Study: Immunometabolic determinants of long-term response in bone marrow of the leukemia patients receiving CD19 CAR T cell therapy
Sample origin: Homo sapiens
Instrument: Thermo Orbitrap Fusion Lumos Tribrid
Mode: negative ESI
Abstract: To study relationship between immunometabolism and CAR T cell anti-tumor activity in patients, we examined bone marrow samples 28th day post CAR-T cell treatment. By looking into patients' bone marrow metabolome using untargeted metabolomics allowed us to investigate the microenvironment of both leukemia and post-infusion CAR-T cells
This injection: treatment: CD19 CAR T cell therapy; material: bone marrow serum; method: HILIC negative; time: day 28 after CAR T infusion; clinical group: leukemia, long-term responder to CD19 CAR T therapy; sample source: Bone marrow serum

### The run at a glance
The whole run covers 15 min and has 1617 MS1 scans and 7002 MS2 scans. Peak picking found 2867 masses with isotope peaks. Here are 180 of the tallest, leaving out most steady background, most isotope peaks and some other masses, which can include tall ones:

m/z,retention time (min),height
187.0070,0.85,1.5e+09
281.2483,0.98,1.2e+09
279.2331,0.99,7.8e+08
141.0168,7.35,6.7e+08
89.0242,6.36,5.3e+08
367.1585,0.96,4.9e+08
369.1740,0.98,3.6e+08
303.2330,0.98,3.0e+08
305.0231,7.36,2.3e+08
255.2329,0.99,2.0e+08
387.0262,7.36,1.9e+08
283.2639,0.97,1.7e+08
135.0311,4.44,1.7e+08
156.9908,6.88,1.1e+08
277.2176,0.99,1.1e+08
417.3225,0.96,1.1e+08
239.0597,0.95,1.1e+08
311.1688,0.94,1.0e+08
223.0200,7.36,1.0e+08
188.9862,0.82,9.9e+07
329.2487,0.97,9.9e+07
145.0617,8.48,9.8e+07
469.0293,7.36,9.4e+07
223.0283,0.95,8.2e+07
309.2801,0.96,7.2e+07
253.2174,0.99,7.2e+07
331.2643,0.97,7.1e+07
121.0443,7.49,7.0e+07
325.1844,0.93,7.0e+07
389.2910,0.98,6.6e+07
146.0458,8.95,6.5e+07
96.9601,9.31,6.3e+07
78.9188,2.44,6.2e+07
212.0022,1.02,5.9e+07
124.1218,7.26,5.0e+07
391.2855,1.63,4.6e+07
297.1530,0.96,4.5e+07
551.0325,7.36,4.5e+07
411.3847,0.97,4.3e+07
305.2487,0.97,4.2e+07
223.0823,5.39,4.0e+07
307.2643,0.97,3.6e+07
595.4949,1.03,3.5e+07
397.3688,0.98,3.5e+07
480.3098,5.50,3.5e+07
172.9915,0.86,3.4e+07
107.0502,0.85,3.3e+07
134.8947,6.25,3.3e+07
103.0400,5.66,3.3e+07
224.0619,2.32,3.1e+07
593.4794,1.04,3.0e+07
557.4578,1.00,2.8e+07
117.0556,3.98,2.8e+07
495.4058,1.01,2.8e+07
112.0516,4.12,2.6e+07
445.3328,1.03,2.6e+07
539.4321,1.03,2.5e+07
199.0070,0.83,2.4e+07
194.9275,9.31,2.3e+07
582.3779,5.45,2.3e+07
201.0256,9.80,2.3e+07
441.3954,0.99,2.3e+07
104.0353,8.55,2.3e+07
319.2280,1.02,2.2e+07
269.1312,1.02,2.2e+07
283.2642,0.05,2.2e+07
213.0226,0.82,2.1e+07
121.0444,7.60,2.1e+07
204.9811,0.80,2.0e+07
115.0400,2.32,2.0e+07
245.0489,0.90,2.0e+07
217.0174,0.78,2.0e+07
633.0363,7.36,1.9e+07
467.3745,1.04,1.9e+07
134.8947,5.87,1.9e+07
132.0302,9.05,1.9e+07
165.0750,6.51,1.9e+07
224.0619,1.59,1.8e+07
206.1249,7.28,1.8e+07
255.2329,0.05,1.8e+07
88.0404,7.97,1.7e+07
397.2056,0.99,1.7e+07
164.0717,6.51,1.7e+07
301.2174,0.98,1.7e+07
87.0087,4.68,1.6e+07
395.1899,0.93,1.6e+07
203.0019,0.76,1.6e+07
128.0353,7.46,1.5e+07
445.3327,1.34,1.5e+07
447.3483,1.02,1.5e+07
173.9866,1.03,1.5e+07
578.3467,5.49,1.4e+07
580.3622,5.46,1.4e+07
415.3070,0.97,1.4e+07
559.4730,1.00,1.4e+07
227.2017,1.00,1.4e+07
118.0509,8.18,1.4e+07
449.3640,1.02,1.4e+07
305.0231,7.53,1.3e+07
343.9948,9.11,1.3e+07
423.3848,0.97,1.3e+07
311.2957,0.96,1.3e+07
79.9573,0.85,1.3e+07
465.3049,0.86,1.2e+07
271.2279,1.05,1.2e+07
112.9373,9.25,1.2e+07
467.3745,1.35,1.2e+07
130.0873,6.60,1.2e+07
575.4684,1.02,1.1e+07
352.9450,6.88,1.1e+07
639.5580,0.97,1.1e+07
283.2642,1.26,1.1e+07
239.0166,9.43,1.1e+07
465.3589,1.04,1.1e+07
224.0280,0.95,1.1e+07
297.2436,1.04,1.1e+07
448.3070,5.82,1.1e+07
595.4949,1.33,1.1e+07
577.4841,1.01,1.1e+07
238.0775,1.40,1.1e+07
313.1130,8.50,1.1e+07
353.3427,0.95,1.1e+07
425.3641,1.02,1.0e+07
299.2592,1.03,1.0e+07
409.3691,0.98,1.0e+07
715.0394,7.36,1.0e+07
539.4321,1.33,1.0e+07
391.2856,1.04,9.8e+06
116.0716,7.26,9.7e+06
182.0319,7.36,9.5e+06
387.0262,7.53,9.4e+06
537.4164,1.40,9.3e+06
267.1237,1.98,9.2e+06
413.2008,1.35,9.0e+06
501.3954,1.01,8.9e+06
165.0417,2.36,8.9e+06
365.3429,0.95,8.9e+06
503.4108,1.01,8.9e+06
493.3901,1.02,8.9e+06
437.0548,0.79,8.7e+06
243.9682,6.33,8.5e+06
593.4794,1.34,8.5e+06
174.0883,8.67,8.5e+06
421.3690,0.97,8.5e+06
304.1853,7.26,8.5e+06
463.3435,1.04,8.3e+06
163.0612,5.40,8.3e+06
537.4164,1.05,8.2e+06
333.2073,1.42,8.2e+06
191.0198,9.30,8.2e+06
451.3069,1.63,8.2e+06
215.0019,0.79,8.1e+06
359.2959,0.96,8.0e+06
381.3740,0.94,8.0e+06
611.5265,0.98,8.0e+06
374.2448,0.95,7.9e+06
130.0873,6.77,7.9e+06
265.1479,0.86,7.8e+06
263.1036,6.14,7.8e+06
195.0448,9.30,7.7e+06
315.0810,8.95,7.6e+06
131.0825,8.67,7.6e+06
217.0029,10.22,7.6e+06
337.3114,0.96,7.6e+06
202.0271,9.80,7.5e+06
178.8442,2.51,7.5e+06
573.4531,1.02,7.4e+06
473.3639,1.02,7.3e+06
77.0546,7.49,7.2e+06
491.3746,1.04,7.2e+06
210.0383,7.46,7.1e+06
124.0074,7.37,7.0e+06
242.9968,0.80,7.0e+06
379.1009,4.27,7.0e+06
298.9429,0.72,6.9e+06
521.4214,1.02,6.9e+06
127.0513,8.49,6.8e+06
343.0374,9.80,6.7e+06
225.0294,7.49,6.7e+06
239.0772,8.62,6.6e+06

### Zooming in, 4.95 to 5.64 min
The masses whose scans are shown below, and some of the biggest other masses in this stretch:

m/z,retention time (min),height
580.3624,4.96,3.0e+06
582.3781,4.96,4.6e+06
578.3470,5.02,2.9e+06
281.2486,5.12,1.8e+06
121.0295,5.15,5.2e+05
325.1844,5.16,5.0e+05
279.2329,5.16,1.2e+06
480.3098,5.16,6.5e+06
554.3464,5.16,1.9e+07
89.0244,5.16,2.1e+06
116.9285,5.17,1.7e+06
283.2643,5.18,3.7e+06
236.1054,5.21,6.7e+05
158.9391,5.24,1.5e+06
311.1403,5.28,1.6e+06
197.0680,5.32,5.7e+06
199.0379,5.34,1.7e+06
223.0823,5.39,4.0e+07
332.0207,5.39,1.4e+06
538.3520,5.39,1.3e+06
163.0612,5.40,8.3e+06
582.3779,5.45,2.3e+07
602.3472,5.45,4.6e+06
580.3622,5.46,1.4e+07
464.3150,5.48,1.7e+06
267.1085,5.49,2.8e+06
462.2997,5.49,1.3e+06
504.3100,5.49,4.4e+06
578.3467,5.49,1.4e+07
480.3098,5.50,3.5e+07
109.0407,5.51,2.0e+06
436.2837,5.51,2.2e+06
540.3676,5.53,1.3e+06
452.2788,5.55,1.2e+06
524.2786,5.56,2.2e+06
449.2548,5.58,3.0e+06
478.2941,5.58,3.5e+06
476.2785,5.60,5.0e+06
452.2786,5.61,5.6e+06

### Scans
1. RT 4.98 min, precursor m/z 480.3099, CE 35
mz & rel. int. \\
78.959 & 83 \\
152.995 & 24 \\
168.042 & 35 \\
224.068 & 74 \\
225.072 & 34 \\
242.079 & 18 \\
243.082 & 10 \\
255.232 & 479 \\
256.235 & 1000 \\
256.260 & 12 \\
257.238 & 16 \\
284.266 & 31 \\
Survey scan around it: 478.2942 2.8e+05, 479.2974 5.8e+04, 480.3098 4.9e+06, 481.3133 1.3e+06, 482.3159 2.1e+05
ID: Ion formula C23H47NO7P-; adduct and structure open. Much of the strong signal is not assigned to this ion.

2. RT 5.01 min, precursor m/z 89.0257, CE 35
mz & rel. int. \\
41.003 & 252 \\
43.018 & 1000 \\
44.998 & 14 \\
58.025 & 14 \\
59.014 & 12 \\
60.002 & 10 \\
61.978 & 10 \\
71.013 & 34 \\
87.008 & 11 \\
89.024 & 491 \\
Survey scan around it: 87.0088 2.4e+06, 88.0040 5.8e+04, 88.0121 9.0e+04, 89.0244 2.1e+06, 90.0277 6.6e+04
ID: Ion formula C3H5O3-; adduct and structure open.
Annotated peaks:
m/z 41.003 C2HO- (loss of CH4O2)
m/z 43.018 C2H3O- (loss of CH2O2)
m/z 89.024 precursor

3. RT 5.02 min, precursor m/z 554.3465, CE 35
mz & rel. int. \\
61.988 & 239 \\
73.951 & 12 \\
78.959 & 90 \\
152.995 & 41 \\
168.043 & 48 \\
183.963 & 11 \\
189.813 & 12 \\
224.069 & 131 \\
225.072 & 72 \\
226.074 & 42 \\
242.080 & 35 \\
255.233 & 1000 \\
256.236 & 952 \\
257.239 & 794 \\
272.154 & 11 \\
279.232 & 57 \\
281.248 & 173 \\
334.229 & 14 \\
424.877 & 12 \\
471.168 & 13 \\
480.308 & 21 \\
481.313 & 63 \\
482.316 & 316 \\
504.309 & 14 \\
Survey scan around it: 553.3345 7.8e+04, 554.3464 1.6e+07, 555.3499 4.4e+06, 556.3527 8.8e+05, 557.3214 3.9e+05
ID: Ion formula C26H53NO9P-; adduct and structure open.
Annotated peaks:
m/z 78.959 O3P-
m/z 152.995 C3H6O5P-
m/z 168.043 C4H11NO4P-
m/z 224.069 C7H15NO5P-
m/z 255.233 C16H31O2-
m/z 279.232 C18H31O2-
m/z 281.248 C18H33O2-

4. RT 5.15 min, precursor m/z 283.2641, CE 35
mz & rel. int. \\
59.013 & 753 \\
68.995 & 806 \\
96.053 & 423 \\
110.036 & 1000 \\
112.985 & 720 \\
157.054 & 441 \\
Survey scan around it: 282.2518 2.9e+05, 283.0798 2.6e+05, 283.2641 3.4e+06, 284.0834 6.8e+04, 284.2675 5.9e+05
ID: Ion formula C18H35O2-; adduct and structure open. Possibly formed in the source. Much of the strong signal is not assigned to this ion.

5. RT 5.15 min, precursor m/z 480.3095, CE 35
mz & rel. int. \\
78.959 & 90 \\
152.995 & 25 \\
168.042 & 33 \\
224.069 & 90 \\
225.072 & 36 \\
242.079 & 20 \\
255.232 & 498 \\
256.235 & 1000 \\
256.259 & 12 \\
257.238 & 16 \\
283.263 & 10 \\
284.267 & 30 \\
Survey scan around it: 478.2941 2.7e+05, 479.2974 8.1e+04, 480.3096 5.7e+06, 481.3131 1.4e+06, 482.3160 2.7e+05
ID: Ion formula C23H47NO7P-; adduct and structure open. Much of the strong signal is not assigned to this ion.

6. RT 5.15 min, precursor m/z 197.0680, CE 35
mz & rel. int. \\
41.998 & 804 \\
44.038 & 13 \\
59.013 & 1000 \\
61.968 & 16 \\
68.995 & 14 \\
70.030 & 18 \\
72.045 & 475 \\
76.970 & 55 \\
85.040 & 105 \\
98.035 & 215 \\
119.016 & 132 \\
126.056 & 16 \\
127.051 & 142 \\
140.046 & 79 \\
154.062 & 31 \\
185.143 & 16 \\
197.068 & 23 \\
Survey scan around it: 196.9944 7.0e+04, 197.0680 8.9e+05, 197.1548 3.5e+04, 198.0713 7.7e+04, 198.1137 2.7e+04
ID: Tentatively 5-Acetylamino-6-amino-3-methyluracil, CC(=O)Nc1c(N)[nH]c(=O)n(C)c1=O (C7H10N4O3, [M-H]-).
Annotated peaks:
m/z 41.998 CNO- (loss of C6H9N3O2)
m/z 59.013 C2H3O2- (loss of C5H6N4O)
m/z 72.045 C3H6NO- (loss of C4H3N3O2)
m/z 85.040 C3H5N2O- (loss of C4H4N2O2)
m/z 98.035 C3H4N3O- (loss of C4H5NO2)
m/z 127.051 C5H7N2O2- (loss of C2H2N2O)
m/z 140.046 C5H6N3O2- (loss of C2H3NO)
m/z 197.068 precursor
Chance of each structure for C7H10N4O3 [M-H]-:
5-Acetylamino-6-amino-3-methyluracil, CC(=O)Nc1c(N)[nH]c(=O)n(C)c1=O 66%
something else 34%

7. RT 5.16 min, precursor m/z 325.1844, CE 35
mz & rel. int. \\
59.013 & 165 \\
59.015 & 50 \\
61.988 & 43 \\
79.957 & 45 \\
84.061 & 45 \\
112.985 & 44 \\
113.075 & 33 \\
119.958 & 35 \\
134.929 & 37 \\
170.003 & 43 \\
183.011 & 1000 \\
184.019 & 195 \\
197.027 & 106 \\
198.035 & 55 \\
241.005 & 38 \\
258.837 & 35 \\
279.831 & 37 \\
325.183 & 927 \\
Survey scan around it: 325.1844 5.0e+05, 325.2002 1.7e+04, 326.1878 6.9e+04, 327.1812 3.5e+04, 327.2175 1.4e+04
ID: [M-H]- of C18H30O3S; a weak lead is 4-dodecan-6-ylbenzenesulfonic acid, CCCCCCC(CCCCC)c1ccc(S(=O)(=O)O)cc1 or something close to it. Likely class: Benzene and substituted derivatives.
Annotated peaks:
m/z 59.013 C2H3O2-
m/z 183.011 C8H7O3S- (loss of C10H22)
m/z 184.019 C8H8O3S-•
m/z 197.027 C9H9O3S- (loss of C9H20)
m/z 325.183 precursor

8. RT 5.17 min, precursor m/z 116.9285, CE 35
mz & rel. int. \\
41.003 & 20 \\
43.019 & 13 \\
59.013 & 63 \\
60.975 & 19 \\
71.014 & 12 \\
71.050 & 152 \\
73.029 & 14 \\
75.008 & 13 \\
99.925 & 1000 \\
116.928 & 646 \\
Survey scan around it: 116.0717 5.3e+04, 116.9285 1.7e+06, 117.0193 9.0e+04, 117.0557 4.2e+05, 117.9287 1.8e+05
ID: Unassigned.

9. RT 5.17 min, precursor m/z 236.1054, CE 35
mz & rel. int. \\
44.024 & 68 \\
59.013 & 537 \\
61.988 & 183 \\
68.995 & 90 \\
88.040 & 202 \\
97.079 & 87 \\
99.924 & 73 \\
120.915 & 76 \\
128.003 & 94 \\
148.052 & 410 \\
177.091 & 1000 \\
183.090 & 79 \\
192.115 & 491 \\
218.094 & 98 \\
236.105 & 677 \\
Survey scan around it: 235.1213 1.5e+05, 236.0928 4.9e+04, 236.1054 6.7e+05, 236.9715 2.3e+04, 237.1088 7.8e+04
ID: Precursor loses CO2 to 192.115. Fragments with one fitting formula: 88.040 C3H6NO2-, 59.013 C2H3O2-. Formula candidates: C9H19NO4P- 0.22.

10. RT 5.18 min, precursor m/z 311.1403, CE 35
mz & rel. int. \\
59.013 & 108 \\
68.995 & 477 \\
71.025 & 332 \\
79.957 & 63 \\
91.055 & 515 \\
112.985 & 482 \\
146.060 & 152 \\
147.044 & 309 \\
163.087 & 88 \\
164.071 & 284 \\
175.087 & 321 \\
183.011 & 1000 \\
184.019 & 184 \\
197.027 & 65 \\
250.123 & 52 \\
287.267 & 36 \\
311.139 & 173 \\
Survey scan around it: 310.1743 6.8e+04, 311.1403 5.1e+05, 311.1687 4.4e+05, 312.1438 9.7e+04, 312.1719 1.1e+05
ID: Ion formula C18H19N2O3-; adduct and structure open. The spectrum may be mixed.

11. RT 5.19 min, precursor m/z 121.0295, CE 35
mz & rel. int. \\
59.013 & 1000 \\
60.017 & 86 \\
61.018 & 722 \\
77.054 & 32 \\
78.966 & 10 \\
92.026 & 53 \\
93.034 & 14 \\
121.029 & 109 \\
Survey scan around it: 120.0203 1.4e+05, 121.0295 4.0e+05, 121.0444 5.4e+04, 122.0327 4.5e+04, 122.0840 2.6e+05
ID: C7H5O2-; most likely C7H6O2 as [M-H]-. No structure assigned.

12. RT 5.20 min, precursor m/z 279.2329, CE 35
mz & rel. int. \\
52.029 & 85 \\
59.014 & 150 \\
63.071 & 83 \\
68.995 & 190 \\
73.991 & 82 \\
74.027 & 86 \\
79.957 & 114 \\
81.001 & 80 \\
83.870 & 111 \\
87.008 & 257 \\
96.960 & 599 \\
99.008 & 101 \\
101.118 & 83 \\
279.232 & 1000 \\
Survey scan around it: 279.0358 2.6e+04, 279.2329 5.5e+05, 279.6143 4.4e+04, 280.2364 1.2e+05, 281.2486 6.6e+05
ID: Ion formula C18H31O2-; adduct and structure open. This scan alone may not settle the call. Much of the strong signal is not assigned to this ion.

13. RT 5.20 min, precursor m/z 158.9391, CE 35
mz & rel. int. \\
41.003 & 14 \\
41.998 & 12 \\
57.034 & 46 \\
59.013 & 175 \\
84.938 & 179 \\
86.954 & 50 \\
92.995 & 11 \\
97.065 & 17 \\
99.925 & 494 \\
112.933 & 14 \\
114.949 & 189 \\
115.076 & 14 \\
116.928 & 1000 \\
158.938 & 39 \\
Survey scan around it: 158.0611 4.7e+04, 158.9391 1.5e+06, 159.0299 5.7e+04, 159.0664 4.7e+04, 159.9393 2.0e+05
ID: Likely inorganic or metal-containing ion.

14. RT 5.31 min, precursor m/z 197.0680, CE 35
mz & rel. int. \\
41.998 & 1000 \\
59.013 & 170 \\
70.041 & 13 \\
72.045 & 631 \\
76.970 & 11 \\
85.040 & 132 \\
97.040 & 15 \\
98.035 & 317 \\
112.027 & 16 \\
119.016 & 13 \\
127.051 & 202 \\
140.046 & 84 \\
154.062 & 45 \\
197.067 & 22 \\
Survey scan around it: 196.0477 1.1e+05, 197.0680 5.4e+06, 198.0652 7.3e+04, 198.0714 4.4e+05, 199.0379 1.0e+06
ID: Level 2: 5-Acetylamino-6-amino-3-methyluracil | C7H10N4O3 | [M-H]- | Nc1[nH]c(=O)n(C)c(=O)c1NC(C)=O.
Annotated peaks:
m/z 41.998 CNO- cyanate
m/z 72.045 C3H6NO- (loss of C4H3N3O2)
m/z 85.040 C3H5N2O- (loss of C4H4N2O2)
m/z 97.040 C4H5N2O- (loss of C3H4N2O2)
m/z 98.035 C3H4N3O- (loss of C4H5NO2)
m/z 127.051 C5H7N2O2- (loss of C2H2N2O)
m/z 140.046 C5H6N3O2- (piece *c1c(N)[nH]c(=O)n(C)c1=O)
m/z 154.062 C6H8N3O2- (loss of HNCO)
m/z 197.067 precursor

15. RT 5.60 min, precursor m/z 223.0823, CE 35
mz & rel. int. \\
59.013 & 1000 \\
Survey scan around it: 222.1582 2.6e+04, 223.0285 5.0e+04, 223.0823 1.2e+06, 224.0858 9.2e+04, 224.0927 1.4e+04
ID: Ion formula C8H15O7-; adduct and structure open. This scan alone may not settle the call.
Annotated peaks:
m/z 59.013 C2H3O2- (loss of C6H12O5)
Chance of each structure:
Rhamnose, CC1OC(O)C(O)C(O)C1O as [M+CH3COO]- 17%
Mannitol 1-acetate, CC(=O)OCC(O)C(O)C(O)C(O)CO as [M-H]- 4%
something else 79%

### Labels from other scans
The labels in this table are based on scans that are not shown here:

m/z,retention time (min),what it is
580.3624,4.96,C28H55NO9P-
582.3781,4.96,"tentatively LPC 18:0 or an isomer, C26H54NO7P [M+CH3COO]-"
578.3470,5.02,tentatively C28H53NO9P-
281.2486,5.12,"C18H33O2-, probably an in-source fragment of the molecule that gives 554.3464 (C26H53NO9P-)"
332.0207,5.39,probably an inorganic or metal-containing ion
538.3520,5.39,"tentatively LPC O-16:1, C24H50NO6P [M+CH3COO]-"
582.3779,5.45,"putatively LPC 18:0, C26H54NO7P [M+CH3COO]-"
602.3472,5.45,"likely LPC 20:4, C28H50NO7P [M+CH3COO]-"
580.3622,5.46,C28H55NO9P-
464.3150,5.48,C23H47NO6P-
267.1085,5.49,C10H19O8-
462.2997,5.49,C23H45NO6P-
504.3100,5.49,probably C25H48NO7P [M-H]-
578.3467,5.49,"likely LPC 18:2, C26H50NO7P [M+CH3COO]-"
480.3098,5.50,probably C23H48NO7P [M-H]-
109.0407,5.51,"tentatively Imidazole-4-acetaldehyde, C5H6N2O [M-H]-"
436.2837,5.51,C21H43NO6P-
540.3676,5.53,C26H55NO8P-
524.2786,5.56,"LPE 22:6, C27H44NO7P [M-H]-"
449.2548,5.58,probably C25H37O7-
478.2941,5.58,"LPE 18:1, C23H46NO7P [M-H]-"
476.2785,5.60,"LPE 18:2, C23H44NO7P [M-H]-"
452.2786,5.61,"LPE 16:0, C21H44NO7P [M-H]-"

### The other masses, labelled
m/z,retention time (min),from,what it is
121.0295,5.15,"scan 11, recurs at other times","probably C7H6O2 [M-H]- (perhaps background, or a peak's tail)"
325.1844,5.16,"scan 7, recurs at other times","tentatively 4-dodecan-6-ylbenzenesulfonic acid or an isomer, C18H30O3S [M-H]-, usually a lab contaminant (perhaps background, or a peak's tail)"
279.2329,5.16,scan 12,probably C18H31O2- (the spectrum may be mixed)
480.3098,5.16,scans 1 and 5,probably C23H47NO7P- (the spectrum may be mixed)
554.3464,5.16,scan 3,C26H53NO9P-
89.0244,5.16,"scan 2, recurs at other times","C3H5O3- (perhaps background, or a peak's tail)"
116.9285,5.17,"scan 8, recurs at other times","unlabelled (perhaps background, or a peak's tail)"
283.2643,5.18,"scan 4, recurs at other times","probably C18H35O2- (the spectrum may be mixed) (perhaps background, or a peak's tail)"
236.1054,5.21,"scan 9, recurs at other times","unlabelled (perhaps background, or a peak's tail)"
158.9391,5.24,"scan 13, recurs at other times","probably an inorganic or metal-containing ion (perhaps background, or a peak's tail)"
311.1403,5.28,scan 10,probably C18H19N2O3- (the spectrum may be mixed)
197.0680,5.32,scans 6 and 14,"putatively 5-Acetylamino-6-amino-3-methyluracil, C7H10N4O3 [M-H]-"
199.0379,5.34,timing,probably [M+Cl]- of the molecule that gives 223.0823 (C6H12O5)
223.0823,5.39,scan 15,"probably C8H15O7-, which with 163.0612 and 199.0379 fits [M+CH3COO]- of C6H12O5"
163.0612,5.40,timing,probably [M-H]- of the molecule that gives 223.0823 (C6H12O5)
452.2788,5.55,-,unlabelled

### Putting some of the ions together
- At 5.39 min, 3 masses probably come from one molecule, C6H12O5: 223.0823 [M+CH3COO]-, 163.0612 [M-H]- and 199.0379 [M+Cl]-.